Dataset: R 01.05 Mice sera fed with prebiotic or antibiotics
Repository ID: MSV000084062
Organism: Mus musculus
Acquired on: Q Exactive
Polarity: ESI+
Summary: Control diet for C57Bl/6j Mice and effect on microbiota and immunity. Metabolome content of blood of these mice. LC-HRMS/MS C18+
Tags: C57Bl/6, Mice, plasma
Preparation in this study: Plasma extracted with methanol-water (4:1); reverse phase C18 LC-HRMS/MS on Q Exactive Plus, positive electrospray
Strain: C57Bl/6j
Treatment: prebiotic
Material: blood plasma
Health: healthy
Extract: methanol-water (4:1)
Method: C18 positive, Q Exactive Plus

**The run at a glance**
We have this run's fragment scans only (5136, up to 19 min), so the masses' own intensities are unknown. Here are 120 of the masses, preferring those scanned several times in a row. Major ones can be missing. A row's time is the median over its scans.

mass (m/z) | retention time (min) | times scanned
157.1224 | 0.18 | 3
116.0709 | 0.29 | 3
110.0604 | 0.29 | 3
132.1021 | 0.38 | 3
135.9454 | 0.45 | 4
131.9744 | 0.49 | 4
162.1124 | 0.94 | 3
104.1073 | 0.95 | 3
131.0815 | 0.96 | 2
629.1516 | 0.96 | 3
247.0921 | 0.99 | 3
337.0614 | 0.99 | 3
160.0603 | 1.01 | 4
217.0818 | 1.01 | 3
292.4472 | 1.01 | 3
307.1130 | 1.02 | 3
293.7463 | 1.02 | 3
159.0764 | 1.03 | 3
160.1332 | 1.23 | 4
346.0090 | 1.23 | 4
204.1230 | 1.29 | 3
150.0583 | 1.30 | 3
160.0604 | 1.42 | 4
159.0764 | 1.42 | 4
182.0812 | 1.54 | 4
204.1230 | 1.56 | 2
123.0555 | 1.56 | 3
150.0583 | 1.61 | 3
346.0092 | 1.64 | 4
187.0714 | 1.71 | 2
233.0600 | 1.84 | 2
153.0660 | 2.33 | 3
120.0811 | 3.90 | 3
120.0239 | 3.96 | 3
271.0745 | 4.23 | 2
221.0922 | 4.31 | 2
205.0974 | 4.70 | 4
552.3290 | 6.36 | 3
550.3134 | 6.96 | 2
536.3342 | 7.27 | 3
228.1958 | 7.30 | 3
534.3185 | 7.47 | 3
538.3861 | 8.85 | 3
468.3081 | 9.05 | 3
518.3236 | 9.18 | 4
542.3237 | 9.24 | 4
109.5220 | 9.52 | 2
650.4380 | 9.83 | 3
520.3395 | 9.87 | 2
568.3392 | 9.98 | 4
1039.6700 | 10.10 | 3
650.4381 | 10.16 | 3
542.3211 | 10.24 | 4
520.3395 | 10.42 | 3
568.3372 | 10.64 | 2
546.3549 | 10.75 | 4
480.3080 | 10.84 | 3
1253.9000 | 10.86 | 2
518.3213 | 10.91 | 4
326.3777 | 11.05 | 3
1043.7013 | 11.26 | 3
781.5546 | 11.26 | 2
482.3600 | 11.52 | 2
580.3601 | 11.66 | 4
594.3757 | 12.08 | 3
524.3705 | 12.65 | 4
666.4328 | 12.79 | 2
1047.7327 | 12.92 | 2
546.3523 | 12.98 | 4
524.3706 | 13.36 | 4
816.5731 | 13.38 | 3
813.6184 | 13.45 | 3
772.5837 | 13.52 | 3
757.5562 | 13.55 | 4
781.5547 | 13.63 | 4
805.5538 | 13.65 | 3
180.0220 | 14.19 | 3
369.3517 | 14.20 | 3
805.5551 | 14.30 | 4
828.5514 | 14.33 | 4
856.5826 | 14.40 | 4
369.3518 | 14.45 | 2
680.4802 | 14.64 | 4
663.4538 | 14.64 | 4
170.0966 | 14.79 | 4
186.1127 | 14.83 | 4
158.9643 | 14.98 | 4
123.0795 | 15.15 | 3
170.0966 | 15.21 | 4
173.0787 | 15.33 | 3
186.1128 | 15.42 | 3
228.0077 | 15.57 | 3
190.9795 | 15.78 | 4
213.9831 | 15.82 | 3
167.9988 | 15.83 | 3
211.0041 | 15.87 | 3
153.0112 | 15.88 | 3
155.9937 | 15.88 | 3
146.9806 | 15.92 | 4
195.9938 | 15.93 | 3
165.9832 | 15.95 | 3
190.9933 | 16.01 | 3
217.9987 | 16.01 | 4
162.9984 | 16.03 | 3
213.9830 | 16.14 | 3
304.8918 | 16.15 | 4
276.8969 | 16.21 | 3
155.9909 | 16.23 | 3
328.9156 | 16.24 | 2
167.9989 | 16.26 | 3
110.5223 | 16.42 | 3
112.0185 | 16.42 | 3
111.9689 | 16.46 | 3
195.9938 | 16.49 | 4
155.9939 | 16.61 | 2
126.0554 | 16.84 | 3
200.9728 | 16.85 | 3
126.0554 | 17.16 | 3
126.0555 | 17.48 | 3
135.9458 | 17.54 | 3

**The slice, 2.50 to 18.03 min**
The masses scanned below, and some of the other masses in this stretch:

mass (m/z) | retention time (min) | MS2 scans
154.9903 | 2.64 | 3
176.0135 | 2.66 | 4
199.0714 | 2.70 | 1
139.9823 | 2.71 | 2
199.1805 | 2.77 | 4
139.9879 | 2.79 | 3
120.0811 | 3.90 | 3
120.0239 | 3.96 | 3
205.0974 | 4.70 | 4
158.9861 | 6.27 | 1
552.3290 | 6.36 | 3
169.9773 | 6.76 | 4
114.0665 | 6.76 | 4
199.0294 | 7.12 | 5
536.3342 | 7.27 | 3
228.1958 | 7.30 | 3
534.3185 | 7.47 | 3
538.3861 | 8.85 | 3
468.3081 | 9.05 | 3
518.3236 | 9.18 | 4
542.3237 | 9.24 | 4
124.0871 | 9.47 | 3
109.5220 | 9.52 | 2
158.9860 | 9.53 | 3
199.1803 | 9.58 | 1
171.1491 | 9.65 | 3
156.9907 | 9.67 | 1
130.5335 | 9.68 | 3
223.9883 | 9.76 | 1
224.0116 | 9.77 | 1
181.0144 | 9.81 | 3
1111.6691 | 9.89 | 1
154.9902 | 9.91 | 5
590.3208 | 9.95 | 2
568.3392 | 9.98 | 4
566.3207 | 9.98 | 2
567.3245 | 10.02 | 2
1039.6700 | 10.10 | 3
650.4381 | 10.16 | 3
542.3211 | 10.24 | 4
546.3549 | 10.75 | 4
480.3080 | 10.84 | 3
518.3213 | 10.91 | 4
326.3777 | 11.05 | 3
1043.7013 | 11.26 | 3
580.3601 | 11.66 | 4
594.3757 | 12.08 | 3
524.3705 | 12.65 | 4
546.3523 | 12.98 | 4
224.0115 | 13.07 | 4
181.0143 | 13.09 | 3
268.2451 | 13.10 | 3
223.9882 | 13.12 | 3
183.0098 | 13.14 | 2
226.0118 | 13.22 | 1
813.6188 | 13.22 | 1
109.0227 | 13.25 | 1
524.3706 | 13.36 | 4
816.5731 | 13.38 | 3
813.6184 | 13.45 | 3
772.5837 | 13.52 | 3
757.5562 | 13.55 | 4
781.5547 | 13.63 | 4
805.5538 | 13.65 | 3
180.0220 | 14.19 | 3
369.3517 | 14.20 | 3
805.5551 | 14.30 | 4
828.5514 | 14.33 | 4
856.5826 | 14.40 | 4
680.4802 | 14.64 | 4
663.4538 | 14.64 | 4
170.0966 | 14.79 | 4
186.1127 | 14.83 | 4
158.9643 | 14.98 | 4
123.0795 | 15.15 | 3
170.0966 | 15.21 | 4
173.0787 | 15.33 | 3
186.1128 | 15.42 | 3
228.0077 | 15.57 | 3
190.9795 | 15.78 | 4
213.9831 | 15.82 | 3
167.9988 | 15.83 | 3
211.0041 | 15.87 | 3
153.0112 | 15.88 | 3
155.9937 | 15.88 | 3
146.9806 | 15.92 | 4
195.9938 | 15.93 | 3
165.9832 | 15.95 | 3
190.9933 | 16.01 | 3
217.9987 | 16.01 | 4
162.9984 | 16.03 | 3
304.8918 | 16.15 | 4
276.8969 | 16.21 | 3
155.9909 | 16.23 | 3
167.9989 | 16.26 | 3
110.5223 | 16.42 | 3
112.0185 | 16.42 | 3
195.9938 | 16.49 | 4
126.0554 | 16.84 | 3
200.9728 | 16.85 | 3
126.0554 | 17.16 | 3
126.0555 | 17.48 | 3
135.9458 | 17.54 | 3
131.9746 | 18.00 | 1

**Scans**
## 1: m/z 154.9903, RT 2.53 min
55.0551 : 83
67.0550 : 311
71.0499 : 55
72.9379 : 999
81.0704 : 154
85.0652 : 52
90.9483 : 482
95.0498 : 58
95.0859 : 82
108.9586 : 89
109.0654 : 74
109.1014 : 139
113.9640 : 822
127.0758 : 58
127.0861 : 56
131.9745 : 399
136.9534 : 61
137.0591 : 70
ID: Reads as iron adduct ion (FeC4H7N2O+). Estimated probability 0.95.

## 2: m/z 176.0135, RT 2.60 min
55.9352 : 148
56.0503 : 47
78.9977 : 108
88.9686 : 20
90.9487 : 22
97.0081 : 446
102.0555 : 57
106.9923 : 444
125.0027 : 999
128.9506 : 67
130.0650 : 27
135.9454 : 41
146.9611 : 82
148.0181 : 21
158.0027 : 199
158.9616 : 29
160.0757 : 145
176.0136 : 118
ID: Losses from the precursor: H2O to 158.0027. Formula: undetermined. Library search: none.

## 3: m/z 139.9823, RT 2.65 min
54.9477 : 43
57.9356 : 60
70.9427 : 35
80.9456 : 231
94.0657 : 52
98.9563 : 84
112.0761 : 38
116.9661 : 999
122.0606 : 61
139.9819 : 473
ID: Reads as inorganic or metal-containing ion. Estimated probability 0.80.

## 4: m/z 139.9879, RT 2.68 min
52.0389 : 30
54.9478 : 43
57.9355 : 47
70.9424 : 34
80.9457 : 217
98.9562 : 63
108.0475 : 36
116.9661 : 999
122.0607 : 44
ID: Reads as inorganic or metal-containing ion. Estimated probability 0.80.

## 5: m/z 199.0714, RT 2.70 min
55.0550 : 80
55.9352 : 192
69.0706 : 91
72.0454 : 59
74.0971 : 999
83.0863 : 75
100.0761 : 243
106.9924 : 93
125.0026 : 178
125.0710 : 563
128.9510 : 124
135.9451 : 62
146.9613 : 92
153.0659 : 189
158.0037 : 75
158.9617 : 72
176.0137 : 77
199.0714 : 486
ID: Losses from the precursor: CH2O2 to 153.0659, C2H2O3 to 125.0710. Small ions: 100.0761 C5H10NO+, 74.0971 C4H12N+, 72.0454 C3H6NO+, 69.0706 C5H9+, 55.0550 C4H7+. Formula: undetermined. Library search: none.

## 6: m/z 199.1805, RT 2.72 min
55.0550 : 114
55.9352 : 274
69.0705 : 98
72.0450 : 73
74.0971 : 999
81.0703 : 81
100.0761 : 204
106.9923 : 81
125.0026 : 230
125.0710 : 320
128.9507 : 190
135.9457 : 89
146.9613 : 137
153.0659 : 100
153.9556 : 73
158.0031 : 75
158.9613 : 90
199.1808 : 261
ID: Ion formula probably C11H23N2O+. Estimated probability 0.57.
Possible structures for C11H22N2O [M+H]+ (probability):
- 3-cyclohexyl-1,1-diethylurea, CCN(CC)C(=O)NC1CCCCC1, p=35%
- none of these, p=65%
Peak assignments:
- 199.1808 precursor
- 100.0761 C5H10NO+
- 81.0703 C6H9+
- 74.0971 C4H12N+
- 72.0450 C3H6NO+
- 69.0705 C5H9+
- 55.0550 C4H7+

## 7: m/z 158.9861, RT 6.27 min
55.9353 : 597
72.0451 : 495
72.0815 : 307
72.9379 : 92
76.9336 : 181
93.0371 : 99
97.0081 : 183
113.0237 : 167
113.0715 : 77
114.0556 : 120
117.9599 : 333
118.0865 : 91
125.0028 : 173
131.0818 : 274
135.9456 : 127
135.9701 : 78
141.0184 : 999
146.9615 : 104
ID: Formula: undetermined. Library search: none.

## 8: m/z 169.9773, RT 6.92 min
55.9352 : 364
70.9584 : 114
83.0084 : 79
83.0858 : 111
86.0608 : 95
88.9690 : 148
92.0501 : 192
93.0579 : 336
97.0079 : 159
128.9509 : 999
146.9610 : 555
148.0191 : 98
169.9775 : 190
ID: Reads as inorganic or metal-containing ion. Estimated probability 0.80.

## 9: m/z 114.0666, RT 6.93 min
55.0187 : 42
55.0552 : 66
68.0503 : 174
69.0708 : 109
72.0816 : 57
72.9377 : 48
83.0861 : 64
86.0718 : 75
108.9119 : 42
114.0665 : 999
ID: Ion formula C4H8N3O+; adduct and structure open.

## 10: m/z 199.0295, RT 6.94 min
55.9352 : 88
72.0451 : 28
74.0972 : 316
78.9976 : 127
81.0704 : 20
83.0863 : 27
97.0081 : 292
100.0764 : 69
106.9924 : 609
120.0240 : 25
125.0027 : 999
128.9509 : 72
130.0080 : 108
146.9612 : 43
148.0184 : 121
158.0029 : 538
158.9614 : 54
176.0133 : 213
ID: Formula: undetermined. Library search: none.

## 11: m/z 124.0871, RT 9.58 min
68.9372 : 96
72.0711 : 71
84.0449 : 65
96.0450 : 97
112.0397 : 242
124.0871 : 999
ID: Ion formula probably C6H10N3+. A better scan would help confirm this.

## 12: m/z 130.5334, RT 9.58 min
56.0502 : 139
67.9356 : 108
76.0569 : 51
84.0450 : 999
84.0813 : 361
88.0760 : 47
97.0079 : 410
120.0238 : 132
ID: Formula: undetermined. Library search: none.

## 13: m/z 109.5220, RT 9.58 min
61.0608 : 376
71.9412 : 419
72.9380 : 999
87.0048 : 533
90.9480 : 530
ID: Reads as inorganic or metal-containing ion. Estimated probability 0.80.

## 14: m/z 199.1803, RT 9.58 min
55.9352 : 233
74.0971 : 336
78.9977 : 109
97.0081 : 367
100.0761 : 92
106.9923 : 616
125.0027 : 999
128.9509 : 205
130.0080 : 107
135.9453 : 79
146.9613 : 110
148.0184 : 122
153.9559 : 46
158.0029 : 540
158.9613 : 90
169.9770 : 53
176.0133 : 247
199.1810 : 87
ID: Ion formula probably C11H23N2O+. Some main peaks are unassigned, so the spectrum may be mixed.

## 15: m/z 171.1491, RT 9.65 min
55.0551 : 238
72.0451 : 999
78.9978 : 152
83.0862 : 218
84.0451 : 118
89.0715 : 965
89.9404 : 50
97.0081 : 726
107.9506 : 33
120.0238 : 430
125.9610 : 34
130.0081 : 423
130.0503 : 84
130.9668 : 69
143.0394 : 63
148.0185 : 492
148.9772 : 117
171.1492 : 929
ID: C9H19N2O+; most likely C9H18N2O as [M+H]+. No structure assigned. Estimated probability 0.79.
Possible structures for C9H18N2O [M+H]+ (probability):
- 3-Cyclohexyl-1,1-dimethylurea, CN(C)C(=O)NC1CCCCC1, p=43%
- none of these, p=57%
Peak assignments:
- 171.1492 precursor
- 89.0715 C3H9N2O+
- 84.0451 C4H6NO+
- 83.0862 C6H11+
- 72.0451 C3H6NO+
- 55.0551 C4H7+

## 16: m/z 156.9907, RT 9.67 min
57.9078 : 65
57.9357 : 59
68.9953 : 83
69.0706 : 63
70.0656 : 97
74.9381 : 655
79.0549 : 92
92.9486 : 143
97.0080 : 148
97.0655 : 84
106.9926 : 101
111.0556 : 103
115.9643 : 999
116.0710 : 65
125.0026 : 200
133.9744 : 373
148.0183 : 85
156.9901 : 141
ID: Reads as inorganic or metal-containing ion. A better scan would help confirm this. Estimated probability 0.78.

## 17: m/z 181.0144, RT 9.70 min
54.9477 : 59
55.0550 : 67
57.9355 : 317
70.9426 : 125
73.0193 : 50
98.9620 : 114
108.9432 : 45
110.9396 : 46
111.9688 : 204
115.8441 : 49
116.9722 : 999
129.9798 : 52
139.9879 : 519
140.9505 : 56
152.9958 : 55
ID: Reads as inorganic or metal-containing ion. Estimated probability 0.80.

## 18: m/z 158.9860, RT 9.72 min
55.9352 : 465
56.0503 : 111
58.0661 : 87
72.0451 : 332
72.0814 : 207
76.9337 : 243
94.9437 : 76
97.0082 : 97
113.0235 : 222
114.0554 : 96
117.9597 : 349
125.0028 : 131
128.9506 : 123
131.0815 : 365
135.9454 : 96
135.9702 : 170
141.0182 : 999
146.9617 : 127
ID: Formula: undetermined. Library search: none.

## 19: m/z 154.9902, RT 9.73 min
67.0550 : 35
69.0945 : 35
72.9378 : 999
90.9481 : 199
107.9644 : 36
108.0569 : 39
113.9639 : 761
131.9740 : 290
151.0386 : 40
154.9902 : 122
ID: Reads as inorganic or metal-containing ion. Estimated probability 0.80.

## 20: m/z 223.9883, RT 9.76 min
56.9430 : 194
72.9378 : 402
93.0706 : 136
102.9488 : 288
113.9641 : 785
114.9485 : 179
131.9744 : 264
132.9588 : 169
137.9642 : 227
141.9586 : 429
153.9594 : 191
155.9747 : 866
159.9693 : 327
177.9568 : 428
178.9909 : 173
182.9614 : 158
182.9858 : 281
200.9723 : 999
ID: Reads as inorganic or metal-containing ion. Estimated probability 0.80.

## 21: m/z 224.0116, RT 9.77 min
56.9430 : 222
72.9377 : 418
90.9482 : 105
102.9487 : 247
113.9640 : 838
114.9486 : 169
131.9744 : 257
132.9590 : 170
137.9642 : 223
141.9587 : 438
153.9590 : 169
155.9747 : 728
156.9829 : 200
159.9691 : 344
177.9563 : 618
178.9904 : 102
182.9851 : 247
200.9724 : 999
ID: Reads as inorganic or metal-containing ion. Estimated probability 0.80.

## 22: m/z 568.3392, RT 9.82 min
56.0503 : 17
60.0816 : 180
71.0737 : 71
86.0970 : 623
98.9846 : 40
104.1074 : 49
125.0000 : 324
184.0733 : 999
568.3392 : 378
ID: Fragments are those of a lysophosphatidylcholine. Mass fits LPC 22:6, C30H50NO7P, as [M+H]+.
Peak assignments:
- 568.3392 precursor
- 184.0733 C5H15NO4P+
- 125.0000 C2H6O4P+
- 104.1074 C5H14NO+
- 98.9846 H4O4P+
- 86.0970 C5H12N+
- 60.0816 C3H10N+

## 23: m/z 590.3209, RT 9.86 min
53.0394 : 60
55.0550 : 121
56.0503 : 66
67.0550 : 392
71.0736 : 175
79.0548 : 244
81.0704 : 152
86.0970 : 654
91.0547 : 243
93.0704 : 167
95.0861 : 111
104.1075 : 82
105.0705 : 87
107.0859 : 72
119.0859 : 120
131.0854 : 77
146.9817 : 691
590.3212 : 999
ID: Comes out with scan 22, and the two masses fit one molecule, C30H50NO7P, as [M+H]+ there and [M+Na]+ here. A weak lead: LPC 22:6, C30H50NO7P, [M+Na]+. Estimated probability 0.56.
Peak assignments:
- 590.3212 precursor
- 146.9817 C2H5NaO4P+
- 131.0854 C10H11+
- 119.0859 C9H11+
- 107.0859 C8H11+
- 105.0705 C8H9+
- 104.1075 C5H14NO+
- 95.0861 C7H11+
- 93.0704 C7H9+
- 91.0547 C7H7+
- 86.0970 C5H12N+
- 81.0704 C6H9+
- 79.0548 C6H7+
- 67.0550 C5H7+
- 56.0503 C3H6N+
- 55.0550 C4H7+
- 53.0394 C4H5+

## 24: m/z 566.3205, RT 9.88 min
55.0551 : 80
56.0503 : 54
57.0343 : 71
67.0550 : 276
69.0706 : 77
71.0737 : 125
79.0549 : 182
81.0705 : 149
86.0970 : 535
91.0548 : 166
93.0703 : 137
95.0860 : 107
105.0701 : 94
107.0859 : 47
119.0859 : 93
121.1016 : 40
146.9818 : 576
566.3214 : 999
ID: A weak lead: LPC 20:4, C28H50NO7P, [M+Na]+. Estimated probability 0.69.
Peak assignments:
- 566.3214 precursor
- 146.9818 C2H5NaO4P+
- 121.1016 C9H13+
- 119.0859 C9H11+
- 107.0859 C8H11+
- 105.0701 C8H9+
- 95.0860 C7H11+
- 93.0703 C7H9+
- 91.0548 C7H7+
- 86.0970 C5H12N+
- 81.0705 C6H9+
- 79.0549 C6H7+
- 69.0706 C5H9+
- 67.0550 C5H7+
- 57.0343 C3H5O+
- 56.0503 C3H6N+
- 55.0551 C4H7+

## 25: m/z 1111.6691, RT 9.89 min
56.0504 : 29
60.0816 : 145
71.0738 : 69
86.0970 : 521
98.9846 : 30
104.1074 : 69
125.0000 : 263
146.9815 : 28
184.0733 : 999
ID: Small ions: 104.1074 C5H14NO+, 86.0970 C5H12N+, 60.0816 C3H10N+. Formula: undetermined. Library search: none.

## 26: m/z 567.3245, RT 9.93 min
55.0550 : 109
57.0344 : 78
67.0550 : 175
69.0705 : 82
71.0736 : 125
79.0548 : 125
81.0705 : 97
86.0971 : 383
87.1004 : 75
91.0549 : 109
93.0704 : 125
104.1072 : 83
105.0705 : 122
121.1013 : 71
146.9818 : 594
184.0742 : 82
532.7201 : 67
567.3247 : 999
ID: A weak lead: LPC 20:4, C28H50NO7P, [M+Na]+. What was isolated is the M+1 isotope of that ion. Estimated probability 0.60.

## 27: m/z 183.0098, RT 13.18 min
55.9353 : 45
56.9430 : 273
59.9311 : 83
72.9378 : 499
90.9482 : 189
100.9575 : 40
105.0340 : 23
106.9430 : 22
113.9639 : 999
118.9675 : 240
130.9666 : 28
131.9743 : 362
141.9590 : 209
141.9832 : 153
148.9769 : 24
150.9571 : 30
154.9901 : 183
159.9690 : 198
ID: Reads as inorganic or metal-containing ion. Estimated probability 0.80.

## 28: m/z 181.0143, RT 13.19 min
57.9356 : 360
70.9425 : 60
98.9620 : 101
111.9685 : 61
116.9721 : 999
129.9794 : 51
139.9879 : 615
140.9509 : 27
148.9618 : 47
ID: Reads as inorganic or metal-containing ion. Estimated probability 0.80.

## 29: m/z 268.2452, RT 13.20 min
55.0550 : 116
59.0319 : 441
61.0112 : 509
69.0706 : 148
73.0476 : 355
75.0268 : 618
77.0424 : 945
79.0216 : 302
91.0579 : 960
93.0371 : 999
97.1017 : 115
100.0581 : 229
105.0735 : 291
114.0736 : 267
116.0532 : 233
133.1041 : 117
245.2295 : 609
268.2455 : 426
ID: Small ions: 55.0550 C4H7+. Formula: undetermined. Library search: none.

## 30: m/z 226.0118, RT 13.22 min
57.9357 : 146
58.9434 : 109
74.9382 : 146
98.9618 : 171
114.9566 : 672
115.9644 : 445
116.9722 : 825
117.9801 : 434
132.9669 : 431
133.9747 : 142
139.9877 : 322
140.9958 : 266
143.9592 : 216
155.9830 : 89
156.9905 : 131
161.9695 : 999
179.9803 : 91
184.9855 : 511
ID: Reads as inorganic or metal-containing ion. Estimated probability 0.80.

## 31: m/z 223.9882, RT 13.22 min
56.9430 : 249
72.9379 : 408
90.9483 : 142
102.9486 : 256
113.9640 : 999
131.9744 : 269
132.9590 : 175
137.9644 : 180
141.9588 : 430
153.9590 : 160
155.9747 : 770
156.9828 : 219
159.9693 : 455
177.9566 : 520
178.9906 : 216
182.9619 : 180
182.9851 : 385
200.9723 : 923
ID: Reads as inorganic or metal-containing ion. Estimated probability 0.80.

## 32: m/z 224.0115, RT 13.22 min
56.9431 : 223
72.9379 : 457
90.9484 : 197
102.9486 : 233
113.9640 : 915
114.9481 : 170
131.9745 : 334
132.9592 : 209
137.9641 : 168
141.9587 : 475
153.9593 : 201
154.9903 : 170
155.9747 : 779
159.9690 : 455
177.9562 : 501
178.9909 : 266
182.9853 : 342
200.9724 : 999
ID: Reads as inorganic or metal-containing ion. Estimated probability 0.80.

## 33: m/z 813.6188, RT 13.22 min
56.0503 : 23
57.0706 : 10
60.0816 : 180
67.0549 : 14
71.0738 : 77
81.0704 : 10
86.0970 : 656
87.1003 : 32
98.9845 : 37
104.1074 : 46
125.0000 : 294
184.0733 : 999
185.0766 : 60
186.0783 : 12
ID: Small ions: 86.0970 C5H12N+, 60.0816 C3H10N+. Formula: undetermined. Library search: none.

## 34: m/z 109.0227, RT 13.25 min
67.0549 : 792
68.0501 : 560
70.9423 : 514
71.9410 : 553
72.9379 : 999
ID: Reads as inorganic or metal-containing ion. A better scan would help confirm this. Estimated probability 0.78.

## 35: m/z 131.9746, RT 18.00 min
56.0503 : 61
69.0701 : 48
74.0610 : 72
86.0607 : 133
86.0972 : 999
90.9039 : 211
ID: Formula: undetermined. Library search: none.

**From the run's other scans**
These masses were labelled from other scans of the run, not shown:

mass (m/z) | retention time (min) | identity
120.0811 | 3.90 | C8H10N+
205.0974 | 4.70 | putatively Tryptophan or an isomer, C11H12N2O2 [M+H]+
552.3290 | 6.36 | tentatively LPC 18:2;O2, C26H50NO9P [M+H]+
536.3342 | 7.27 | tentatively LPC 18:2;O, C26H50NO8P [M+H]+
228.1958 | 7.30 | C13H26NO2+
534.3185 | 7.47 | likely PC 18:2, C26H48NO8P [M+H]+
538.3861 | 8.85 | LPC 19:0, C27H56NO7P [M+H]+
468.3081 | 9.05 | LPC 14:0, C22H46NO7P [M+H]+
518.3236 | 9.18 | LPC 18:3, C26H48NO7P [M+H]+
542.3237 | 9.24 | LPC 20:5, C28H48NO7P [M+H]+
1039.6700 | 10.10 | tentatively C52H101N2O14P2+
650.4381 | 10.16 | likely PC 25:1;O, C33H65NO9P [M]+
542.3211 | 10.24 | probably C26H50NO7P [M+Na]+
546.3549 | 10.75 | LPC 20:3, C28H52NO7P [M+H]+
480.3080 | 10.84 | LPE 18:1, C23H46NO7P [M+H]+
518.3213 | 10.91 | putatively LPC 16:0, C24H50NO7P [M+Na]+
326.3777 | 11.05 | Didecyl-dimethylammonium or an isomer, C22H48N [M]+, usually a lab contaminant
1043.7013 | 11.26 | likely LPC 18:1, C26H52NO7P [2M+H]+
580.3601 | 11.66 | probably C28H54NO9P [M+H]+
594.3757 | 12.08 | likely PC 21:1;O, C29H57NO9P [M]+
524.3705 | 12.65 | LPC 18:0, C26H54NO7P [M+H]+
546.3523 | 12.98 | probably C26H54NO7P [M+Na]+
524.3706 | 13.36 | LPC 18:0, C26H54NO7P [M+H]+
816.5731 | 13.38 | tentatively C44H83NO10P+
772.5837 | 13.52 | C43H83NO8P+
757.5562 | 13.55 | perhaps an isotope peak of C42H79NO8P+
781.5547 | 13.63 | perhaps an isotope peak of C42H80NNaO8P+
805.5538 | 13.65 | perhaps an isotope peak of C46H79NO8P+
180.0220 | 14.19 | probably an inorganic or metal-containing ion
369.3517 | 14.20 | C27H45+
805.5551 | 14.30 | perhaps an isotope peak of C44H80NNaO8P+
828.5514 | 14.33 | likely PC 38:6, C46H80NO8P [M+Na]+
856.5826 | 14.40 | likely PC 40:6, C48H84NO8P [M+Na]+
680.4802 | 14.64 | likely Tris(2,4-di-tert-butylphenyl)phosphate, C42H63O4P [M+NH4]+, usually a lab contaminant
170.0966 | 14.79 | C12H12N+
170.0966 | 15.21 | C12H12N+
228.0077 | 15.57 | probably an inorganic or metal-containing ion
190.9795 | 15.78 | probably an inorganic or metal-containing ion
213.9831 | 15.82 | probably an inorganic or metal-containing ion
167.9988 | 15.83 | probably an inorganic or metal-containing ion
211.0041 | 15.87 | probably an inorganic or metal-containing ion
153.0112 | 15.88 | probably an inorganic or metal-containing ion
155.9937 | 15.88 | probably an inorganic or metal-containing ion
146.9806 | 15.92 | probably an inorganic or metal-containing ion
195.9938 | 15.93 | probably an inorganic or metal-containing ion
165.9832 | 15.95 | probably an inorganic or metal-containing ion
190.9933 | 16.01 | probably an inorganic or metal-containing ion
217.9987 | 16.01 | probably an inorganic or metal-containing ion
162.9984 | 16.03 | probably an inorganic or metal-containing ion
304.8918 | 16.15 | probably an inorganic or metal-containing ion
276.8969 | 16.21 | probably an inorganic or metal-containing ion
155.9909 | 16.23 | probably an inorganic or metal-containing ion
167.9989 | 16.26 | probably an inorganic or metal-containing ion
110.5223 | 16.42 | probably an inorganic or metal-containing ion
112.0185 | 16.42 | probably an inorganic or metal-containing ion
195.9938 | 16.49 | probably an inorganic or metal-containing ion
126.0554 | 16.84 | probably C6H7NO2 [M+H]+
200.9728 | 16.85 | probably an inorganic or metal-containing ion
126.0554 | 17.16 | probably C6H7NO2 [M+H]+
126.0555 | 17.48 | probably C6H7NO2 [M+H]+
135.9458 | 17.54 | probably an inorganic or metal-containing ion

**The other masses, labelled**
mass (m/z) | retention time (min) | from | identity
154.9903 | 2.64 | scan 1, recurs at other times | probably an iron adduct ion (perhaps background, or a peak's tail)
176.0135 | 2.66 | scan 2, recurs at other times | unknown (perhaps background, or a peak's tail)
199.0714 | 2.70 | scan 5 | unknown
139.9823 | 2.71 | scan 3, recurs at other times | probably an inorganic or metal-containing ion (perhaps background, or a peak's tail)
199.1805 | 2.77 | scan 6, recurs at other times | tentatively C11H23N2O+ (perhaps background, or a peak's tail)
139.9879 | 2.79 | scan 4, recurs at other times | probably an inorganic or metal-containing ion (perhaps background, or a peak's tail)
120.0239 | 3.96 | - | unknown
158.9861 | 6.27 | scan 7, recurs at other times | unknown (perhaps background, or a peak's tail)
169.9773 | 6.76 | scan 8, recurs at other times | probably an inorganic or metal-containing ion (perhaps background, or a peak's tail)
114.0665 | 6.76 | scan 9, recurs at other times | probably C4H8N3O+ (perhaps background, or a peak's tail)
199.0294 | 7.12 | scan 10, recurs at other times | unknown (perhaps background, or a peak's tail)
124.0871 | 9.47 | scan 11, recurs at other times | tentatively C6H10N3+ (perhaps background, or a peak's tail)
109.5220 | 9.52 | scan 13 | probably an inorganic or metal-containing ion
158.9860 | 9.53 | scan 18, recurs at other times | unknown (perhaps background, or a peak's tail)
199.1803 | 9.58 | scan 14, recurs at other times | tentatively C11H23N2O+ (the spectrum may be mixed) (perhaps background, or a peak's tail)
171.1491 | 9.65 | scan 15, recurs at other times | probably C9H18N2O [M+H]+ (perhaps background, or a peak's tail)
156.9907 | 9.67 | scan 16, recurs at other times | probably an inorganic or metal-containing ion (perhaps background, or a peak's tail)
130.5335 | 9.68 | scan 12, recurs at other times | unknown (perhaps background, or a peak's tail)
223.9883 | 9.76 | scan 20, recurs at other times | probably an inorganic or metal-containing ion (perhaps background, or a peak's tail)
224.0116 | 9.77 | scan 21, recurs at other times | probably an inorganic or metal-containing ion (perhaps background, or a peak's tail)
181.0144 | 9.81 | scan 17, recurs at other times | probably an inorganic or metal-containing ion (perhaps background, or a peak's tail)
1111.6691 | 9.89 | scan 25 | unknown
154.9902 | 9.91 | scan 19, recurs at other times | probably an inorganic or metal-containing ion (perhaps background, or a peak's tail)
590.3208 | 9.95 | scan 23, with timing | probably [M+Na]+ of the molecule that gives 568.3392 (LPC 22:6)
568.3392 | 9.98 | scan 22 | LPC 22:6, C30H50NO7P [M+H]+
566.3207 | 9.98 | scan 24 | tentatively LPC 20:4, C28H50NO7P [M+Na]+
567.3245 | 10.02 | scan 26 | perhaps an isotope peak of C28H50NNaO7P+
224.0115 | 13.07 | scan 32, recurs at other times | probably an inorganic or metal-containing ion (perhaps background, or a peak's tail)
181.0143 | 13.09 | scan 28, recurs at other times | probably an inorganic or metal-containing ion (perhaps background, or a peak's tail)
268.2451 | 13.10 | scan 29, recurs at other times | unknown (perhaps background, or a peak's tail)
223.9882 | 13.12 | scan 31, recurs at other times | probably an inorganic or metal-containing ion (perhaps background, or a peak's tail)
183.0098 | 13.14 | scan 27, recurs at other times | probably an inorganic or metal-containing ion (perhaps background, or a peak's tail)
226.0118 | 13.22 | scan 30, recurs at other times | probably an inorganic or metal-containing ion (perhaps background, or a peak's tail)
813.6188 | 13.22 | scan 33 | unknown
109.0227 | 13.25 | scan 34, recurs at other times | probably an inorganic or metal-containing ion (perhaps background, or a peak's tail)
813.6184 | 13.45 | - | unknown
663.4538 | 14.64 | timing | probably [M+H]+ of the molecule that gives 680.4802 (likely Tris(2,4-di-tert-butylphenyl)phosphate), usually a lab contaminant
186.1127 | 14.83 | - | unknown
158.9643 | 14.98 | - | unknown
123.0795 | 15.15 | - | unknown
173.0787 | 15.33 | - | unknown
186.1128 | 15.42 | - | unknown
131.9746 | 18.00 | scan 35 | unknown

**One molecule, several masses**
- At 9.98 min, 2 masses probably come from one molecule, LPC 22:6 (C30H50NO7P): 568.3392 [M+H]+ and 590.3208 [M+Na]+.
- At 14.64 min, 2 masses probably come from one molecule, likely Tris(2,4-di-tert-butylphenyl)phosphate (C42H63O4P), usually a lab contaminant: 680.4802 [M+NH4]+ and 663.4538 [M+H]+.